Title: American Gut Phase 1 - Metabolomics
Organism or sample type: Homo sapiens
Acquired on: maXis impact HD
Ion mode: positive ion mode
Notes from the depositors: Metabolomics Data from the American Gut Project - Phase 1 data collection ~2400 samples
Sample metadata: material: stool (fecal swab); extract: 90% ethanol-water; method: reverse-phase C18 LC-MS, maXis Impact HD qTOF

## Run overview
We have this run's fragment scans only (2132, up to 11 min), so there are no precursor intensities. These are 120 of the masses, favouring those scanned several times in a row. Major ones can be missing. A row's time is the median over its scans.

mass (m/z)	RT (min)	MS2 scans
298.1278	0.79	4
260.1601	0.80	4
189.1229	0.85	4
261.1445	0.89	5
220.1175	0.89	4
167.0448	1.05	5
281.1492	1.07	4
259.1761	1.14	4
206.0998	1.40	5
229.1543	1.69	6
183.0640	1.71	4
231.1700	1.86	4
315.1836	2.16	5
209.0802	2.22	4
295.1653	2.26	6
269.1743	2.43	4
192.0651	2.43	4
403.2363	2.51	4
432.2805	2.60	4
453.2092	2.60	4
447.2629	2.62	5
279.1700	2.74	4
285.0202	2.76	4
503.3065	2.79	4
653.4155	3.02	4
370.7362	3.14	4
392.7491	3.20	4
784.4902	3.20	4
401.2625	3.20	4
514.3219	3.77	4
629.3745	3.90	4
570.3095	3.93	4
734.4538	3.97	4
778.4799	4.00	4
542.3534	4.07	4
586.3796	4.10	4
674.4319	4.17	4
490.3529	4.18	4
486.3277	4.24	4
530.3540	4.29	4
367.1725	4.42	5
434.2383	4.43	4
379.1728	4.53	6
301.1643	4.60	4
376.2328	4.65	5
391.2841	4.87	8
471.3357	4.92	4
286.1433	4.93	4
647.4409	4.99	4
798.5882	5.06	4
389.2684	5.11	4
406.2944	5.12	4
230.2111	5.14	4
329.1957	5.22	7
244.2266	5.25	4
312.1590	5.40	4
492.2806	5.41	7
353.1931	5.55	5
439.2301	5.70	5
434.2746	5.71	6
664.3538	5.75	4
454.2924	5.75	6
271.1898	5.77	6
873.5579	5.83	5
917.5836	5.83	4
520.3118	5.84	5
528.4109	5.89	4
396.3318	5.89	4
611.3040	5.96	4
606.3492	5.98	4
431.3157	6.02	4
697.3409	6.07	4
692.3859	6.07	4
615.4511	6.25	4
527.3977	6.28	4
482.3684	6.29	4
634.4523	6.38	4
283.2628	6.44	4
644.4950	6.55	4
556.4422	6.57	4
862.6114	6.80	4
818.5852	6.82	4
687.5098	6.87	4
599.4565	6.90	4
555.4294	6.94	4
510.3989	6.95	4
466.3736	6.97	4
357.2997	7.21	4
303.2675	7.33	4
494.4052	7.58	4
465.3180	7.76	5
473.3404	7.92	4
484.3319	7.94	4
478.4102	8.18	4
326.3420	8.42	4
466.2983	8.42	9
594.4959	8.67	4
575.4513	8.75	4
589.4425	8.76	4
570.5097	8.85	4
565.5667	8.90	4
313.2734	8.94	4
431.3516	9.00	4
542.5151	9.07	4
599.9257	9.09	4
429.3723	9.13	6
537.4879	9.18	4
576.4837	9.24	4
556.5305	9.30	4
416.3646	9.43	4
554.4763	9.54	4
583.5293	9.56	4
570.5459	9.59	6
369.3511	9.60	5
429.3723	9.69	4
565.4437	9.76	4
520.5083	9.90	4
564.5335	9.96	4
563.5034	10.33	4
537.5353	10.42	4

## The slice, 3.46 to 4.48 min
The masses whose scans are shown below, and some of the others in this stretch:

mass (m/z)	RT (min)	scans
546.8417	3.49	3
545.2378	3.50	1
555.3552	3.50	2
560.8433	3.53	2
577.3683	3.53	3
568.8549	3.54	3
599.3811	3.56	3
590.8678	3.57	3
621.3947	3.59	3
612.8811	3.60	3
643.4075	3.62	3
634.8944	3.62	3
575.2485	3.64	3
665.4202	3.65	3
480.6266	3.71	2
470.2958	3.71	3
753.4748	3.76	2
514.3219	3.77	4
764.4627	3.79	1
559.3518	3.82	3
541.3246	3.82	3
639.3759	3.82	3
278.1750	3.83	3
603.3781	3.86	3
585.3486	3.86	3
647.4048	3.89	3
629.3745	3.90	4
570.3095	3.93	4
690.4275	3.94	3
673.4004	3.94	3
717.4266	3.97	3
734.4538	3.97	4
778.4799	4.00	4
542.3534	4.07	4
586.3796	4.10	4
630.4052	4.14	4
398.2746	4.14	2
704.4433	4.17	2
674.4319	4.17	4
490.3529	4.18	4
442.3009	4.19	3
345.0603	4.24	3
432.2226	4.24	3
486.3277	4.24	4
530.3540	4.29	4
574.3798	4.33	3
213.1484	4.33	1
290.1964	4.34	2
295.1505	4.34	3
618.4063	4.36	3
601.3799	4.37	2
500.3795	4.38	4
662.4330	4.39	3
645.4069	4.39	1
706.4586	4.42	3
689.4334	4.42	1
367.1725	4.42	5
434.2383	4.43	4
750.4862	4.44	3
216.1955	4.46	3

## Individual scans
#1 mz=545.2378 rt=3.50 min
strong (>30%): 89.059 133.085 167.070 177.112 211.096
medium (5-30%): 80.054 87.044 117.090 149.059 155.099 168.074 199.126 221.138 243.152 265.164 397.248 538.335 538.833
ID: By mass alone: 167.070 C9H11O3+, 133.085 C6H13O3+, 117.090 C6H13O2+, 89.059 C4H9O2+, 87.044 C4H7O2+. Possible markers: 133.085 (polyethylene glycol unit), 89.059 (polyethylene glycol unit).

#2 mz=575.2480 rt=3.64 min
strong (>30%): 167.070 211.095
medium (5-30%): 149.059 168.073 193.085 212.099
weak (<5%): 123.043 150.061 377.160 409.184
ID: Ion formula probably C30H39O11+. Confidence 0.68.
Peak assignments: m/z 409.184 C21H29O8+ | m/z 211.095 C11H15O4+ | m/z 193.085 C11H13O3+ | m/z 167.070 C9H11O3+ | m/z 149.059 C9H9O2+

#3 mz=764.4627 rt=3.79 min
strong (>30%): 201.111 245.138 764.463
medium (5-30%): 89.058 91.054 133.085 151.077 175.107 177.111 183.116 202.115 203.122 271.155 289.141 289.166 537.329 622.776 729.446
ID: By mass alone: 133.085 C6H13O3+, 91.054 C7H7+. Possible markers: 133.085 (polyethylene glycol unit), 91.054 (benzyl or tropylium).

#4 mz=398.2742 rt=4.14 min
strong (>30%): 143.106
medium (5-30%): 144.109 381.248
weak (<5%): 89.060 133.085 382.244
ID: Likely formula C18H36O8 ([M+NH4]+, ion C18H40NO8+). Confidence 0.98.
Peak assignments: m/z 381.248 C18H37O8+ loss of NH3 | m/z 143.106 C8H15O2+
Chance of each structure for C18H36O8 [M+NH4]+: CCCCCC(=O)OCCOCCOCCOCCOCCOCCO (0.16) | other (0.84)

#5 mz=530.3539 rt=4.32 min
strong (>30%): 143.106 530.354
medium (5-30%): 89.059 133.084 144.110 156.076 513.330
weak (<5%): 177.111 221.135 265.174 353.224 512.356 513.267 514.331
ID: By mass alone: 156.076 C6H10N3O2+, 143.106 C8H15O2+, 89.059 C4H9O2+.

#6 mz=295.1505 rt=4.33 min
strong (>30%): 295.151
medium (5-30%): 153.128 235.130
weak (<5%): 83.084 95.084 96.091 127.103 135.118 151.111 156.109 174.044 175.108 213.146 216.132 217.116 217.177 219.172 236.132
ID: Ion formula probably C14H24NaO5+. This scan alone may not settle the call.

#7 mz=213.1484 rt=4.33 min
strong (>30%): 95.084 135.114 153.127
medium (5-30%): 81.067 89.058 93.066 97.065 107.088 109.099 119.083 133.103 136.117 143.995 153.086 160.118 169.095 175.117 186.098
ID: [M+H]+ of C12H20O3; best candidate, uncertain: Dihydrojasmonic Acid, CCCCCC1C(=O)CCC1CC(=O)O. This scan alone may not settle the call. Confidence 0.52.
Peak assignments: m/z 153.127 C10H17O+ loss of C2H4O2 | m/z 95.084 C7H11+
Chance of each structure for C12H20O3 [M+H]+: Dihydrojasmonic Acid, CCCCCC1C(=O)CCC1CC(=O)O (0.52) | 2-hexyl-3,3a,6,6a-tetrahydro-2H-furo[3,2-b]furan-5-one, CCCCCCC1CC2OC(=O)CC2O1 (0.06) | other (0.42)

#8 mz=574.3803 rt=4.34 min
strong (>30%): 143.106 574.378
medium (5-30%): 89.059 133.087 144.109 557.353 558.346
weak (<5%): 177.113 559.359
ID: [M+NH4]+ of C26H52O12; best candidate, uncertain: CCCCCC(=O)OCCOCCOCCOCCOCCOCCOCCOCCOCCOCCO. Confidence 0.70. Likely class: Fatty Acyls.
Peak assignments: m/z 574.378 C26H56NO12+ precursor | m/z 558.346 C25H52NO12+ loss of CH4 | m/z 557.353 C26H53O12+ loss of NH3 | m/z 143.106 C8H15O2+ | m/z 89.059 C4H9O2+
Chance of each structure for C26H52O12 [M+NH4]+: CCCCCC(=O)OCCOCCOCCOCCOCCOCCOCCOCCOCCOCCO (0.70) | CCC(C)(C)C(=O)OCCOCCOCCOCCOCCOCCOCCOCCOCCOCCO (0.04) | other (0.26)

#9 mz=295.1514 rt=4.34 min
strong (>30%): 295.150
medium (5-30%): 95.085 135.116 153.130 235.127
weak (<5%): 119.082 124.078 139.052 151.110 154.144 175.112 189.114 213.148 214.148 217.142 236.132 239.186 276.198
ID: Ion formula probably C14H24NaO5+. This scan alone may not settle the call.

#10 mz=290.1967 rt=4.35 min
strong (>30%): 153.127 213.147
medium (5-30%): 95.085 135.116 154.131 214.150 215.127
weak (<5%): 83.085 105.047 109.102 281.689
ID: Likely formula C14H24O5 ([M+NH4]+, ion C14H28NO5+). Confidence 0.96.
Peak assignments: m/z 215.127 C11H19O4+ loss of C3H9NO | m/z 213.147 C12H21O3+ loss of C2H7NO2 | m/z 153.127 C10H17O+ | m/z 135.116 C10H15+ | m/z 95.085 C7H11+ | m/z 83.085 C6H11+

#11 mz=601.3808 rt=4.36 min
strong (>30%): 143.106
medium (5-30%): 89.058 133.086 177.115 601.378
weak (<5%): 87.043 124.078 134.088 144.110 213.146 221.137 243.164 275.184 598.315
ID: Ion formula probably C28H57O13+. This scan alone may not settle the call. Confidence 0.81.
Peak assignments: m/z 601.378 C28H57O13+ precursor | m/z 275.184 C14H27O5+ | m/z 221.137 C10H21O5+ | m/z 143.106 C8H15O2+ | m/z 87.043 C4H7O2+
Chance of each structure for C28H56O13 [M+H]+: CCC(C)(C)C(=O)OCCOCCOCCOCCOCCOCCOCCOCCOCCOCCOCCO (0.14) | CCCCCC(=O)OCCOCCOCCOCCOCCOCCOCCOCCOCCOCCOCCO (0.03) | other (0.83)

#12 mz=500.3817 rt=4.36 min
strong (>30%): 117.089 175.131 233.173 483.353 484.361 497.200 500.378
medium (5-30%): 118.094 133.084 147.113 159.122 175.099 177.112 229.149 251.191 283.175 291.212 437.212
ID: Precursor loses NH3 to 483.353. Ranked ion formulas (unconfirmed): C28H51N3NaO3+, score 0.16.

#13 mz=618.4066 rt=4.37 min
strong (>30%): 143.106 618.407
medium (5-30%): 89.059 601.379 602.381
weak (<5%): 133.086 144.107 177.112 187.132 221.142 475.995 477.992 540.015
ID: Precursor loses NH3 to 601.379. By mass alone: 143.106 C8H15O2+, 89.059 C4H9O2+. Ranked ion formulas (unconfirmed): C32H57N3NaO7+, score 0.15.

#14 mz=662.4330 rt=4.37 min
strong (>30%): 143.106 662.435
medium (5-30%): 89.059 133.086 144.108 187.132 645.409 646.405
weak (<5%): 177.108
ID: By mass alone: 143.106 C8H15O2+, 133.086 C6H13O3+, 89.059 C4H9O2+.

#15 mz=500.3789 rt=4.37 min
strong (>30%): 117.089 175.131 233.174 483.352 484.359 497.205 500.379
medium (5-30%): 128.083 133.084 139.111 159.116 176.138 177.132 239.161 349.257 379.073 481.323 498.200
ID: [M+NH4]+ of C24H50O9; probably PPG (8), CC(O)COC(C)COC(C)COC(C)COC(C)COC(C)COC(C)COC(C)CO or a near isomer.

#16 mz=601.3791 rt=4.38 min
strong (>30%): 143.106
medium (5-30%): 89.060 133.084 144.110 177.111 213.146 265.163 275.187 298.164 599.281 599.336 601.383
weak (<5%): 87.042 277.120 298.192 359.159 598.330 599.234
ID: Ion formula probably C28H57O13+. This scan alone may not settle the call. Confidence 0.84.
Peak assignments: m/z 601.383 C28H57O13+ precursor | m/z 277.120 C19H17O2+ | m/z 265.163 C12H25O6+ | m/z 177.111 C8H17O4+ | m/z 143.106 C8H15O2+ | m/z 133.084 C6H13O3+ | m/z 89.060 C4H9O2+

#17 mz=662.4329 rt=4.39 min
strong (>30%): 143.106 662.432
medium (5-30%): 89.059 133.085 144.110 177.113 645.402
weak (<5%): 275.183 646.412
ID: [M+NH4]+ of C30H60O14, probably CCCCCC(=O)OCCOCCOCCOCCOCCOCCOCCOCCOCCOCCOCCOCCO. Confidence 0.72. Likely class: Fatty Acyls.
Peak assignments: m/z 662.432 C30H64NO14+ precursor | m/z 645.402 C30H61O14+ loss of NH3 | m/z 143.106 C8H15O2+ from *CCOC(=O)CCCCC | m/z 133.085 C6H13O3+ from *CCOCCOCCO | m/z 89.059 C4H9O2+ from *CCOCCO
Chance of each structure for C30H60O14 [M+NH4]+: CCCCCC(=O)OCCOCCOCCOCCOCCOCCOCCOCCOCCOCCOCCOCCO (0.72) | other (0.28)

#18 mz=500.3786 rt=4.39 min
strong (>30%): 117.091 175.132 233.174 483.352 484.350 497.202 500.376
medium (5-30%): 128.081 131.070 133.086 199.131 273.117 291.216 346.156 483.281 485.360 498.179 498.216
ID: Tentatively PPG (8), CC(O)COC(C)COC(C)COC(C)COC(C)COC(C)COC(C)COC(C)CO or a related isomer (C24H50O9, [M+NH4]+). Confidence 0.65. Likely class: Organooxygen compounds.
Peak assignments: m/z 500.376 C24H54NO9+ precursor | m/z 483.352 C24H51O9+ loss of NH3 | m/z 273.117 C9H21O9+ | m/z 233.174 C12H25O4+ | m/z 199.131 C11H19O3+ | m/z 175.132 C9H19O3+ | m/z 133.086 C6H13O3+ | m/z 131.070 C6H11O3+ | m/z 117.091 C6H13O2+
Chance of each structure for C24H50O9 [M+NH4]+: PPG (8), CC(O)COC(C)COC(C)COC(C)COC(C)COC(C)COC(C)COC(C)CO (0.43) | other (0.57)

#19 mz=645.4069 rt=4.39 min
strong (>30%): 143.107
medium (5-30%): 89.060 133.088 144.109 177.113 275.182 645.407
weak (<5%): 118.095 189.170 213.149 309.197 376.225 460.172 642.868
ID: Elutes with scan 17, and the two masses fit one molecule, C30H60O14, as [M+NH4]+ there and [M+H]+ here. So this ion is probably C30H61O14+.
Peak assignments: m/z 645.407 C30H61O14+ precursor | m/z 143.107 C8H15O2+ | m/z 89.060 C4H9O2+

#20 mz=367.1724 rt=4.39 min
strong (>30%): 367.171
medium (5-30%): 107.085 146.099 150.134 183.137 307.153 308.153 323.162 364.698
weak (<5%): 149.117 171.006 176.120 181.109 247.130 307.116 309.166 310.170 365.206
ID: Ion formula probably C17H28NaO7+.

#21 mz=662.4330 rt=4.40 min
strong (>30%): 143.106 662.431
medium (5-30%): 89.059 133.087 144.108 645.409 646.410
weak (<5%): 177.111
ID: [M+NH4]+ of C30H60O14, probably CCCCCC(=O)OCCOCCOCCOCCOCCOCCOCCOCCOCCOCCOCCOCCO. Confidence 0.71. Likely class: Fatty Acyls.
Peak assignments: m/z 662.431 C30H64NO14+ precursor | m/z 177.111 C8H17O4+ from *CCOCCOCCOCCO | m/z 143.106 C8H15O2+ from *CCOC(=O)CCCCC | m/z 89.059 C4H9O2+ from *CCOCCO
Chance of each structure for C30H60O14 [M+NH4]+: CCCCCC(=O)OCCOCCOCCOCCOCCOCCOCCOCCOCCOCCOCCOCCO (0.71) | other (0.29)

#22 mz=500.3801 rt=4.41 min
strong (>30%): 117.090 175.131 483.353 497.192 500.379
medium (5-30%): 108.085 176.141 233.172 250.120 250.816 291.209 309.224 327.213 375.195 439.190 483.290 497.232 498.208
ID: Ion formula probably C24H54NO9+. This scan alone may not settle the call.

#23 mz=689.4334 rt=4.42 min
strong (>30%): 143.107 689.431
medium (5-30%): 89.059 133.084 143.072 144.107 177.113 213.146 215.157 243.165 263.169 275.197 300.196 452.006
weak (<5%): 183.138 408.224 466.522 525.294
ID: Ion formula probably C32H65O15+. This ion alone may not settle the call. Confidence 0.72.
Peak assignments: m/z 689.431 C32H65O15+ precursor | m/z 183.138 C11H19O2+ | m/z 143.107 C8H15O2+ | m/z 133.084 C6H13O3+ | m/z 89.059 C4H9O2+

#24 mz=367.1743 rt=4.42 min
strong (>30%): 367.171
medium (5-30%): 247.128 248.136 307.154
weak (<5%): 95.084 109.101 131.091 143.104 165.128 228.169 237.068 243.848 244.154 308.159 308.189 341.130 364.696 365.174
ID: By mass alone: 109.101 C8H13+.

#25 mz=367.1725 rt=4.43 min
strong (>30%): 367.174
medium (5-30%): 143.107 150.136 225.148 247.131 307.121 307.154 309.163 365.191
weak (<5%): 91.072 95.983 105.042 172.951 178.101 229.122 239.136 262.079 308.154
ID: Not annotated.

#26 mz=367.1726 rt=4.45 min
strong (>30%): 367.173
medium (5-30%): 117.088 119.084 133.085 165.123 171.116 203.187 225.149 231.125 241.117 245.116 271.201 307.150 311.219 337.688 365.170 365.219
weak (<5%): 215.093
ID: Precursor loses C2H4O2 to 307.150. By mass alone: 171.116 C13H15+.

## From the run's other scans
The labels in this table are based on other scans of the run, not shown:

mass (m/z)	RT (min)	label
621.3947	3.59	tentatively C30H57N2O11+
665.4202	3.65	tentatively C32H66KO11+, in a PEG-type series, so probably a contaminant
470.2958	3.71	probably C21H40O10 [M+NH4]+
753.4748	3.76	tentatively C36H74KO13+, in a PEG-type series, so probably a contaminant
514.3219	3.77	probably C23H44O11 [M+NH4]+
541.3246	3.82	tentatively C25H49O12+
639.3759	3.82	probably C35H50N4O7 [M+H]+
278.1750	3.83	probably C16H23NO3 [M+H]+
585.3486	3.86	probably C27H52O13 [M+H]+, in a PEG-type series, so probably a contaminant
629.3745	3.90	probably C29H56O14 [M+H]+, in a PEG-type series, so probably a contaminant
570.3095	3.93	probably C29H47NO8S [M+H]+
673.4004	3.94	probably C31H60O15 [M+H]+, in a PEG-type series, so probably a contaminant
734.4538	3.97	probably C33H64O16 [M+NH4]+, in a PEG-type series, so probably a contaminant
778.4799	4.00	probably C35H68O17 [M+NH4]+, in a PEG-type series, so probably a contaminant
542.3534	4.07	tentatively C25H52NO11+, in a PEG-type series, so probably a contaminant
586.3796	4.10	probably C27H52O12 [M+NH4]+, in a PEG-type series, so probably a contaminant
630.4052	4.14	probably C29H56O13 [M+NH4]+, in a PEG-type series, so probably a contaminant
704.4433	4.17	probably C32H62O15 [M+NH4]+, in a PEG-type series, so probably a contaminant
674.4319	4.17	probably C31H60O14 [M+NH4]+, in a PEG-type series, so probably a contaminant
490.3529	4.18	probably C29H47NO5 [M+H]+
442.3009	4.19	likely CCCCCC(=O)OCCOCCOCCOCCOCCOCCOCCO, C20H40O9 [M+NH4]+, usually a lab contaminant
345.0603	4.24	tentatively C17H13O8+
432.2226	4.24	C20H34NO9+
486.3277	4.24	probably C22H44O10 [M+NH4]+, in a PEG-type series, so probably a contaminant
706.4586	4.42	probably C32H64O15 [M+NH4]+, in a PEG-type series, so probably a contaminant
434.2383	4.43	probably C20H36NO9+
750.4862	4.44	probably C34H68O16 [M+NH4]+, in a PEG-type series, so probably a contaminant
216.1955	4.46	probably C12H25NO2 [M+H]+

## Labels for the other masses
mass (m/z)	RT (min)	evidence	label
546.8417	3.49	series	probably a PEG-type polymer or detergent, in a series 44.026 Da apart in neutral mass
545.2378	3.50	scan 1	unknown
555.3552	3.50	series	probably a PEG-type polymer or detergent, in a series 44.026 Da apart in neutral mass
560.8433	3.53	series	probably a PEG-type polymer or detergent, in a series 44.026 Da apart in neutral mass
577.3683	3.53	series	probably a PEG-type polymer or detergent, in a series 44.026 Da apart in neutral mass
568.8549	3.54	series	probably a PEG-type polymer or detergent, in a series 44.026 Da apart in neutral mass
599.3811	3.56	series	probably a PEG-type polymer or detergent, in a series 44.026 Da apart in neutral mass
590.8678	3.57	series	probably a PEG-type polymer or detergent, in a series 44.026 Da apart in neutral mass
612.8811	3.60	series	probably a PEG-type polymer or detergent, in a series 44.026 Da apart in neutral mass
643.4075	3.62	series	probably a PEG-type polymer or detergent, in a series 44.026 Da apart in neutral mass
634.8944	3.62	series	probably a PEG-type polymer or detergent, in a series 44.026 Da apart in neutral mass
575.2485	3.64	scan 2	tentatively C30H39O11+
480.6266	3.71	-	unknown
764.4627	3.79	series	probably a PEG-type polymer or detergent, in a series 44.026 Da apart in neutral mass
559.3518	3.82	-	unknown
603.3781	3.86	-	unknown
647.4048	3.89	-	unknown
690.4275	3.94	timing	probably [M+NH4]+ of the molecule that gives 673.4004 (C31H60O15), in a PEG-type series, so probably a contaminant
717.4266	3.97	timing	probably [M+H]+ of the molecule that gives 734.4538 (C33H64O16), in a PEG-type series, so probably a contaminant
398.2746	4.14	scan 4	probably C18H36O8 [M+NH4]+, in a PEG-type series, so probably a contaminant
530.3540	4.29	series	probably a PEG-type polymer or detergent, in a series 44.026 Da apart in neutral mass
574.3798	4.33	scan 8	tentatively CCCCCC(=O)OCCOCCOCCOCCOCCOCCOCCOCCOCCOCCO, C26H52O12 [M+NH4]+, usually a lab contaminant
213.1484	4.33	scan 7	tentatively Dihydrojasmonic Acid, C12H20O3 [M+H]+
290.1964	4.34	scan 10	probably C14H24O5 [M+NH4]+
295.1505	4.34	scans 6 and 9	tentatively C14H24NaO5+
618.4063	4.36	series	probably a PEG-type polymer or detergent, in a series 44.026 Da apart in neutral mass
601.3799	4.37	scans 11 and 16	tentatively C28H57O13+, in a PEG-type series, so probably a contaminant
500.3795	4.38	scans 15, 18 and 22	likely PPG (8) or an isomer, C24H50O9 [M+NH4]+, usually a lab contaminant
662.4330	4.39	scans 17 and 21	likely CCCCCC(=O)OCCOCCOCCOCCOCCOCCOCCOCCOCCOCCOCCOCCO, C30H60O14 [M+NH4]+, usually a lab contaminant
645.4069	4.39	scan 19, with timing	probably [M+H]+ of the molecule that gives 662.4330 (C30H60O14), usually a lab contaminant
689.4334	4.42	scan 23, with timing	probably [M+H]+ of the molecule that gives 706.4586 (C32H64O15), in a PEG-type series, so probably a contaminant
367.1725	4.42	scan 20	tentatively C17H28NaO7+

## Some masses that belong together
- At 3.94 min, 2 masses probably come from one molecule, C31H60O15, in a PEG-type series, so probably a contaminant: 673.4004 [M+H]+ and 690.4275 [M+NH4]+.
- At 3.97 min, 2 masses probably come from one molecule, C33H64O16, in a PEG-type series, so probably a contaminant: 734.4538 [M+NH4]+ and 717.4266 [M+H]+.
- At 4.39 min, 2 masses probably come from one molecule, likely CCCCCC(=O)OCCOCCOCCOCCOCCOCCOCCOCCOCCOCCOCCOCCO (C30H60O14), usually a lab contaminant: 662.4330 [M+NH4]+ and 645.4069 [M+H]+.
- At 4.42 min, 2 masses probably come from one molecule, C32H64O15, in a PEG-type series, so probably a contaminant: 706.4586 [M+NH4]+ and 689.4334 [M+H]+.